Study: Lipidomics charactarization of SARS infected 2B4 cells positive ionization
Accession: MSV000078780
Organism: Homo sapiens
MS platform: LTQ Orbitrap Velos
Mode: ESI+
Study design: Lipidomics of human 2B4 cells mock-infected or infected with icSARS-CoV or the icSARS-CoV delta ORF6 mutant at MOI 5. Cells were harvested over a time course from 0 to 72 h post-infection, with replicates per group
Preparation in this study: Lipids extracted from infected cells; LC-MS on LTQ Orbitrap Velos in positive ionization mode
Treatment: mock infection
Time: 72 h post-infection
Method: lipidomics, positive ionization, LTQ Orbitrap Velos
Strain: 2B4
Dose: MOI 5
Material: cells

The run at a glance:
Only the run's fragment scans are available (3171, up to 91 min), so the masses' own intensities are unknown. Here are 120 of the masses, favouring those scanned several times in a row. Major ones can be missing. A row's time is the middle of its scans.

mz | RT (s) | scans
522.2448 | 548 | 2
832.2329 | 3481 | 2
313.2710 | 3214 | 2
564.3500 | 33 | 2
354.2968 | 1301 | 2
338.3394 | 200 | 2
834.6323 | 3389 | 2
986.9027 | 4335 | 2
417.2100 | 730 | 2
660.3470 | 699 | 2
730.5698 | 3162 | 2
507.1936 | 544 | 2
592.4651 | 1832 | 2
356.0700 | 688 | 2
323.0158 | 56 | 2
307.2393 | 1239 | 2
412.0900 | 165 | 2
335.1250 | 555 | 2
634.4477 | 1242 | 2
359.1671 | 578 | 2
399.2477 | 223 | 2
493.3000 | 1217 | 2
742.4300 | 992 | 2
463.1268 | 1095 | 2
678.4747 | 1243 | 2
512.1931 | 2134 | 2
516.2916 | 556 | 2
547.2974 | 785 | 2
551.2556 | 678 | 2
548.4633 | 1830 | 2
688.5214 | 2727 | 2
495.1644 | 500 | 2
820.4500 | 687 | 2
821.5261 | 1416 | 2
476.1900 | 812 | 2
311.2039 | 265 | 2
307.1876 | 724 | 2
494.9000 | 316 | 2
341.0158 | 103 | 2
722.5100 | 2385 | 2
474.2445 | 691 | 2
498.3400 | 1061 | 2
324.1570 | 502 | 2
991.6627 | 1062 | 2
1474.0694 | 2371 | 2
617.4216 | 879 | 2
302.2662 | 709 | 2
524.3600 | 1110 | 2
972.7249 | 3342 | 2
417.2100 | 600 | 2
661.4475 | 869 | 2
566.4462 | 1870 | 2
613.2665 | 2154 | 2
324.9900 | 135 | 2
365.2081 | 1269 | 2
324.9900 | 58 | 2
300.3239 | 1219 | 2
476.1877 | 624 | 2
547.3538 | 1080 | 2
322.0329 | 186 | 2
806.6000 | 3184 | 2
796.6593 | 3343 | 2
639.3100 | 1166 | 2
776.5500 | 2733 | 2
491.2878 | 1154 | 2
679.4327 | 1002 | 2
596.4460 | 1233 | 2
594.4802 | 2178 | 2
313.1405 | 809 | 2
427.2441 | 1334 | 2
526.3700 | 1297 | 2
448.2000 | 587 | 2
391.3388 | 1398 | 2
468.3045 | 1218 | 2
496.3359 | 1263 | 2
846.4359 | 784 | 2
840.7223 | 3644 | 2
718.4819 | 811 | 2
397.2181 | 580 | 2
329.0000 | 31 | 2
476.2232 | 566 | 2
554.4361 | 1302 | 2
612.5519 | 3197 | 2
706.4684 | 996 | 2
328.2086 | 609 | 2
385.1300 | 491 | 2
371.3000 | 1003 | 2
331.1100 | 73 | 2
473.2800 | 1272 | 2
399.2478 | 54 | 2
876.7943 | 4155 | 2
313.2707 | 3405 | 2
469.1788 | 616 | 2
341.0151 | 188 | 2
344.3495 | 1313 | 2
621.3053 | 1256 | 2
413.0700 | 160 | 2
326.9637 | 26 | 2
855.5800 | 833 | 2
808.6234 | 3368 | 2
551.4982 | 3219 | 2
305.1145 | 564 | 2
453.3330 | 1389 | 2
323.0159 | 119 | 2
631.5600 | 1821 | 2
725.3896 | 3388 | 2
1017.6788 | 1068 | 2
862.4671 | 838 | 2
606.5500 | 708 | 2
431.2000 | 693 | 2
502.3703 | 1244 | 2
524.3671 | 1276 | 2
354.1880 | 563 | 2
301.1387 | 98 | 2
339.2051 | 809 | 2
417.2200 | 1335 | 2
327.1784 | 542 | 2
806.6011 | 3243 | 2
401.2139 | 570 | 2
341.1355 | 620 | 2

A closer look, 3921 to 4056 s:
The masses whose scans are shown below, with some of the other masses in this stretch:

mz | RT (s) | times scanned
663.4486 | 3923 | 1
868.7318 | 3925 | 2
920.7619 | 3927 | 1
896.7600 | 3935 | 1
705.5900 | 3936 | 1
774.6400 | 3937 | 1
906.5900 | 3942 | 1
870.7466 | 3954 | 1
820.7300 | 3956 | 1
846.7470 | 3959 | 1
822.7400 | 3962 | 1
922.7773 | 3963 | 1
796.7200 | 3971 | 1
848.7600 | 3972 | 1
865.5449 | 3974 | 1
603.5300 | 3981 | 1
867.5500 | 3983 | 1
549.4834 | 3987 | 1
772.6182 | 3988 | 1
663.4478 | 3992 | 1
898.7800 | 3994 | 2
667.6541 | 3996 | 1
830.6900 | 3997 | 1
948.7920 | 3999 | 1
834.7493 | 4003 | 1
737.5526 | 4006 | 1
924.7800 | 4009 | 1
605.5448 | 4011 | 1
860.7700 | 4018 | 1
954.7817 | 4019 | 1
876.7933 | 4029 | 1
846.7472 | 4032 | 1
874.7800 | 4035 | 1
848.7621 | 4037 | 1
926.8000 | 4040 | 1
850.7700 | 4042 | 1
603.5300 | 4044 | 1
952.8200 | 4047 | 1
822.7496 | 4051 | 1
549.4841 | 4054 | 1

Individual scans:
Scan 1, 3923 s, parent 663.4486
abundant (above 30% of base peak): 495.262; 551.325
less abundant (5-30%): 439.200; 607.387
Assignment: [M+H]+ of C42H63O4P; probably Tris(2,4-di-tert-butylphenyl)phosphate, CC(C)(C)c1ccc(OP(=O)(Oc2ccc(C(C)(C)C)cc2C(C)(C)C)Oc2ccc(C(C)(C)C)cc2C(C)(C)C)c(C(C)(C)C)c1 or a near isomer. (p = 0.75). Likely class: Organic phosphoric acids and derivatives.
Assigned peaks:
439.200 = C26H32O4P+
495.262 = C30H40O4P+ loss of C12H24
551.325 = C34H48O4P+ loss of C8H16
607.387 = C38H56O4P+ loss of C4H8
Chance of each structure for C42H63O4P [M+H]+:
Tris(2,4-di-tert-butylphenyl)phosphate, CC(C)(C)c1ccc(OP(=O)(Oc2ccc(C(C)(C)C)cc2C(C)(C)C)Oc2ccc(C(C)(C)C)cc2C(C)(C)C)c(C(C)(C)C)c1, p=0.43
tris(3,5-ditert-butylphenyl) phosphate, CC(C)(C)c1cc(OP(=O)(Oc2cc(C(C)(C)C)cc(C(C)(C)C)c2)Oc2cc(C(C)(C)C)cc(C(C)(C)C)c2)cc(C(C)(C)C)c1, p=0.04
something else, p=0.53

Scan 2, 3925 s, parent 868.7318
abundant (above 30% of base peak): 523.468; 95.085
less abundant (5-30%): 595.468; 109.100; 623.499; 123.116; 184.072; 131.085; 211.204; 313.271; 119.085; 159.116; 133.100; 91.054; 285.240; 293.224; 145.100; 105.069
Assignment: [M+NH4]+ of TG 52:6, C55H94O6 (rule-based lipid annotation).
Assigned peaks:
91.054 = C7H7+
95.085 = C7H11+
105.069 = C8H9+
109.100 = C8H13+
119.085 = C9H11+
123.116 = C9H15+
131.085 = C10H11+
133.100 = C10H13+
145.100 = C11H13+
159.116 = C12H15+
211.204 = C14H27O+
285.240 = C17H33O3+
293.224 = C22H29+
313.271 = C19H37O3+
523.468 = C33H63O4+
595.468 = C39H63O4+
623.499 = C41H67O4+

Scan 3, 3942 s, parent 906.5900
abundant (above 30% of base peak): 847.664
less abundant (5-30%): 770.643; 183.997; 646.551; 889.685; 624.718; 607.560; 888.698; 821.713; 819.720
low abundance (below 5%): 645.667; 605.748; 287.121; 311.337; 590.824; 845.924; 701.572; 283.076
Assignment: Best ion formula, uncertain: C47H87NO13P+. What was isolated is the M+2 isotope of that ion.

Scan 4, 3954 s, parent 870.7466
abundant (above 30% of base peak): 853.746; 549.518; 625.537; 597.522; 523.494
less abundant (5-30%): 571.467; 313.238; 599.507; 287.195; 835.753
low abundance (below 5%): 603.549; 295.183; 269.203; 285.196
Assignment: Ion formula C55H100NO6+; adduct and structure open. (p = 0.91).
Assigned peaks:
549.518 = C36H69O3+
571.467 = C37H63O4+
597.522 = C40H69O3+
603.549 = C36H75O6+
625.537 = C38H73O6+
853.746 = C55H99NO5+•

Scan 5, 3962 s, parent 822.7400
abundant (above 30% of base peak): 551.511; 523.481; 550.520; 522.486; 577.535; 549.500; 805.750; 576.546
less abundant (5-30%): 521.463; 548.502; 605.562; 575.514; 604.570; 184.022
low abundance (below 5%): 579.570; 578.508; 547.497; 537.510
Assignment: Best ion formula, uncertain: C51H98NO6+. What was isolated is the M+2 isotope of that ion.

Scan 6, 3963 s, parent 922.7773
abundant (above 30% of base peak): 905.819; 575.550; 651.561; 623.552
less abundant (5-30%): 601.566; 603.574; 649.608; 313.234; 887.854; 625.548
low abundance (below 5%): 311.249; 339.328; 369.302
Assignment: Best ion formula, uncertain: C59H104NO6+.

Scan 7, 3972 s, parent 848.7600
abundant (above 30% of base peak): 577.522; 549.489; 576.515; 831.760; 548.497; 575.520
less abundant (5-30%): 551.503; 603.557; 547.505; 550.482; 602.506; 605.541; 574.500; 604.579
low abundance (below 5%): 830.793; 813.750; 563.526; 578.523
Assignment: Best ion formula, uncertain: C53H102NO6+.

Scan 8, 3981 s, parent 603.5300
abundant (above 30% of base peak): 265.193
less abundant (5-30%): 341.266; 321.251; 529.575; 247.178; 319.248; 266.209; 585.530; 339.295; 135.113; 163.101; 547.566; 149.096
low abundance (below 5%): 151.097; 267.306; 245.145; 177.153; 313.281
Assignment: Likely formula C39H72O5 ([M+H-H2O]+, ion C39H71O4+). (p = 0.90). Likely class: Glycerolipids. A better scan would help confirm this.
Assigned peaks:
265.193 = C20H25+
341.266 = C20H37O4+

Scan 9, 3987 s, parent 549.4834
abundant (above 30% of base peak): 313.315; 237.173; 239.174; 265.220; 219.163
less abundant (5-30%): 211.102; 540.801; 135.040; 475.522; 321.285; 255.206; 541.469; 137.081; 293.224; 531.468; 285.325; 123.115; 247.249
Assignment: Ion formula C35H65O4+; adduct and structure open. A better scan would help confirm this.

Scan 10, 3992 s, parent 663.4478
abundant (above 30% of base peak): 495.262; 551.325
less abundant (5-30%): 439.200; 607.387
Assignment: [M+H]+ of C42H63O4P; probably Tris(2,4-di-tert-butylphenyl)phosphate, CC(C)(C)c1ccc(OP(=O)(Oc2ccc(C(C)(C)C)cc2C(C)(C)C)Oc2ccc(C(C)(C)C)cc2C(C)(C)C)c(C(C)(C)C)c1 or a near isomer. (p = 0.75). Likely class: Organic phosphoric acids and derivatives.
Assigned peaks:
439.200 = C26H32O4P+
495.262 = C30H40O4P+ loss of C12H24
551.325 = C34H48O4P+ loss of C8H16
607.387 = C38H56O4P+ loss of C4H8
Chance of each structure for C42H63O4P [M+H]+:
Tris(2,4-di-tert-butylphenyl)phosphate, CC(C)(C)c1ccc(OP(=O)(Oc2ccc(C(C)(C)C)cc2C(C)(C)C)Oc2ccc(C(C)(C)C)cc2C(C)(C)C)c(C(C)(C)C)c1, p=0.43
tris(3,5-ditert-butylphenyl) phosphate, CC(C)(C)c1cc(OP(=O)(Oc2cc(C(C)(C)C)cc(C(C)(C)C)c2)Oc2cc(C(C)(C)C)cc(C(C)(C)C)c2)cc(C(C)(C)C)c1, p=0.04
something else, p=0.53

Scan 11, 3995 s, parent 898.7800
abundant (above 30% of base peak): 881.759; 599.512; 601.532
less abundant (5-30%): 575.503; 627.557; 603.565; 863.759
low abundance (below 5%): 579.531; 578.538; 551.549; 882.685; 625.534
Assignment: Best ion formula, uncertain: C57H104NO6+.

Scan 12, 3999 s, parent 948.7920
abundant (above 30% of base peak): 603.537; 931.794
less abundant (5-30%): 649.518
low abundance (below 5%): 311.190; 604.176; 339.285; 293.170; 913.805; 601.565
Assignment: Ion formula C61H106NO6+; adduct and structure open. (p = 0.97). Likely class: Glycerolipids.
Assigned peaks:
931.794 = C61H105NO5+•

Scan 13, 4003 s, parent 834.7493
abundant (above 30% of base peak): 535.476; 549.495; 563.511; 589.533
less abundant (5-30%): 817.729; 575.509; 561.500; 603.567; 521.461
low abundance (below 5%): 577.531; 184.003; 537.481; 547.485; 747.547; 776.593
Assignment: Best ion formula, uncertain: C52H100NO6+.

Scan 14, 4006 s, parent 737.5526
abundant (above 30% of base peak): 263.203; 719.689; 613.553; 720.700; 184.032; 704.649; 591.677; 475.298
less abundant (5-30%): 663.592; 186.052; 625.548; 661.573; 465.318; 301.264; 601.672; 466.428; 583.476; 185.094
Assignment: Best ion formula, uncertain: C42H78N2O6P+. A better scan would help confirm this.

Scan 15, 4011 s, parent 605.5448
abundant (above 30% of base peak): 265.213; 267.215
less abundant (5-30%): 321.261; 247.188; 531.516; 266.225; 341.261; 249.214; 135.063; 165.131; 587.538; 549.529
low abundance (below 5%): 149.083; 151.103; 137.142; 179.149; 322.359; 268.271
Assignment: Best ion formula, uncertain: C39H73O4+.

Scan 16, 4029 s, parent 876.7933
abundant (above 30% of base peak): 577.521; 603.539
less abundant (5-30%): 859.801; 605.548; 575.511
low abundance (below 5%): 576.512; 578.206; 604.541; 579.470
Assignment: Ion formula C55H106NO6+; adduct and structure open. A better scan would help confirm this.

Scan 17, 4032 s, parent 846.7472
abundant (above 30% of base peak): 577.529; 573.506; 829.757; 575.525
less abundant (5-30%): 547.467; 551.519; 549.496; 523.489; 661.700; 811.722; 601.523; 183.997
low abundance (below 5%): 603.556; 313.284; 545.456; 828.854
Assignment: Ion formula C53H100NO6+; adduct and structure open.

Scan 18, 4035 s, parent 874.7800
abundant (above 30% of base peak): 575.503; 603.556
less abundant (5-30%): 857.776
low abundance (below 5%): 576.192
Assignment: Best ion formula, uncertain: C55H104NO6+.

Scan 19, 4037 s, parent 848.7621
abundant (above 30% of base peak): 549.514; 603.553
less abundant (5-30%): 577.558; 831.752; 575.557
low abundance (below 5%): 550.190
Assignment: Ion formula C53H102NO6+; adduct and structure open. A better scan would help confirm this.

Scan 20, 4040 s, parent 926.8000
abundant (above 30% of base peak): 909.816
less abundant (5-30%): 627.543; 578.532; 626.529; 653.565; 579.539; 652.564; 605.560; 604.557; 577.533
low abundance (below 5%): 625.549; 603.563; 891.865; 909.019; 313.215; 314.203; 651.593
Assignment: Best ion formula, uncertain: C59H106NO6+. What was isolated is the M+2 isotope of that ion.

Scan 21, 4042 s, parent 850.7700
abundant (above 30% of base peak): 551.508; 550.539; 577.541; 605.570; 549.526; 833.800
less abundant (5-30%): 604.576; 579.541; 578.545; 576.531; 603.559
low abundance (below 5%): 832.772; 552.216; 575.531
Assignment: Ion formula C53H102NO6+; adduct and structure open. What was isolated is the M+2 isotope of that ion.

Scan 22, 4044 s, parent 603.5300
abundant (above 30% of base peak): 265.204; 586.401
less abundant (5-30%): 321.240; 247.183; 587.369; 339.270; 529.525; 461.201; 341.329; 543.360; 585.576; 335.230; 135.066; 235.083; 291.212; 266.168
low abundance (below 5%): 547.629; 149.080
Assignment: Ion formula C39H71O4+; adduct and structure open. A better scan would help confirm this.

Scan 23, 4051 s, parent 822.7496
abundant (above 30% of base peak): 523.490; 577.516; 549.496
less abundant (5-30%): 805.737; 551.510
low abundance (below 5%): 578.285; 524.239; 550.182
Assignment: Ion formula C51H100NO6+; adduct and structure open. (p = 0.92). Likely class: Glycerolipids. A better scan would help confirm this.
Assigned peaks:
577.516 = C37H69O4+

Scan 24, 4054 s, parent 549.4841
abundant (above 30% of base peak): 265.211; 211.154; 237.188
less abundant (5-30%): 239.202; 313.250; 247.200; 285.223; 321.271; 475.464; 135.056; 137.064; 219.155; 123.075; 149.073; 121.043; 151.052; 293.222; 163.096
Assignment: Best ion formula, uncertain: C35H65O4+. A better scan would help confirm this.

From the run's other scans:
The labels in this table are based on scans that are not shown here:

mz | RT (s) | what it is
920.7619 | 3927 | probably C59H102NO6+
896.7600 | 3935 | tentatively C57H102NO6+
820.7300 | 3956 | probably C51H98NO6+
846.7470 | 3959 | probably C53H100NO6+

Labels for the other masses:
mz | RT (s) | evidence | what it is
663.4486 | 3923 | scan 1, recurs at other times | likely Tris(2,4-di-tert-butylphenyl)phosphate or an isomer, C42H63O4P [M+H]+, usually a lab contaminant (perhaps background, or a peak's tail)
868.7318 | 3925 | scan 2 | TG 52:6, C55H94O6 [M+NH4]+
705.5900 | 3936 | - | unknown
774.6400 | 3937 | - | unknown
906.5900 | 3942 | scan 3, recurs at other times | perhaps an isotope peak of C47H87NO13P+ (perhaps background, or a peak's tail)
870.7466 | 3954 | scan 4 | C55H100NO6+
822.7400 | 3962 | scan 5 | perhaps an isotope peak of C51H98NO6+
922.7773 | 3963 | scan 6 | tentatively C59H104NO6+
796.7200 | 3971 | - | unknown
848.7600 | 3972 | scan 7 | tentatively C53H102NO6+
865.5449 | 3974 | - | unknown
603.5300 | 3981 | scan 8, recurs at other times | probably C39H72O5 [M+H-H2O]+ (perhaps background, or a peak's tail)
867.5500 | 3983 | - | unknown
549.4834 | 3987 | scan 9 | probably C35H65O4+
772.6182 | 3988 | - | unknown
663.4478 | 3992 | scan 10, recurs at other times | likely Tris(2,4-di-tert-butylphenyl)phosphate or an isomer, C42H63O4P [M+H]+, usually a lab contaminant (perhaps background, or a peak's tail)
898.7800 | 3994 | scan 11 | tentatively C57H104NO6+
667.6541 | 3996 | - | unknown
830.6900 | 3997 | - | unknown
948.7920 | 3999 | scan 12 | C61H106NO6+
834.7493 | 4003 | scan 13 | tentatively C52H100NO6+
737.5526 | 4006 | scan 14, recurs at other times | tentatively C42H78N2O6P+ (perhaps background, or a peak's tail)
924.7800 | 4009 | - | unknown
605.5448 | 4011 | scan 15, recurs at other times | tentatively C39H73O4+ (perhaps background, or a peak's tail)
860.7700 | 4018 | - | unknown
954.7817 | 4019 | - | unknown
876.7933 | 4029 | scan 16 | probably C55H106NO6+
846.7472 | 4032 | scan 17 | probably C53H100NO6+
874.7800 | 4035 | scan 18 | tentatively C55H104NO6+
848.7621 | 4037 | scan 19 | probably C53H102NO6+
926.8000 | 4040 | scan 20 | perhaps an isotope peak of C59H106NO6+
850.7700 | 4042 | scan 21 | perhaps an isotope peak of C53H102NO6+
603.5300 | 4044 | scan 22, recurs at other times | probably C39H71O4+ (perhaps background, or a peak's tail)
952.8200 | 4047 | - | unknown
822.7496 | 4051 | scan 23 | probably C51H100NO6+
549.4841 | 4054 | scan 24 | tentatively C35H65O4+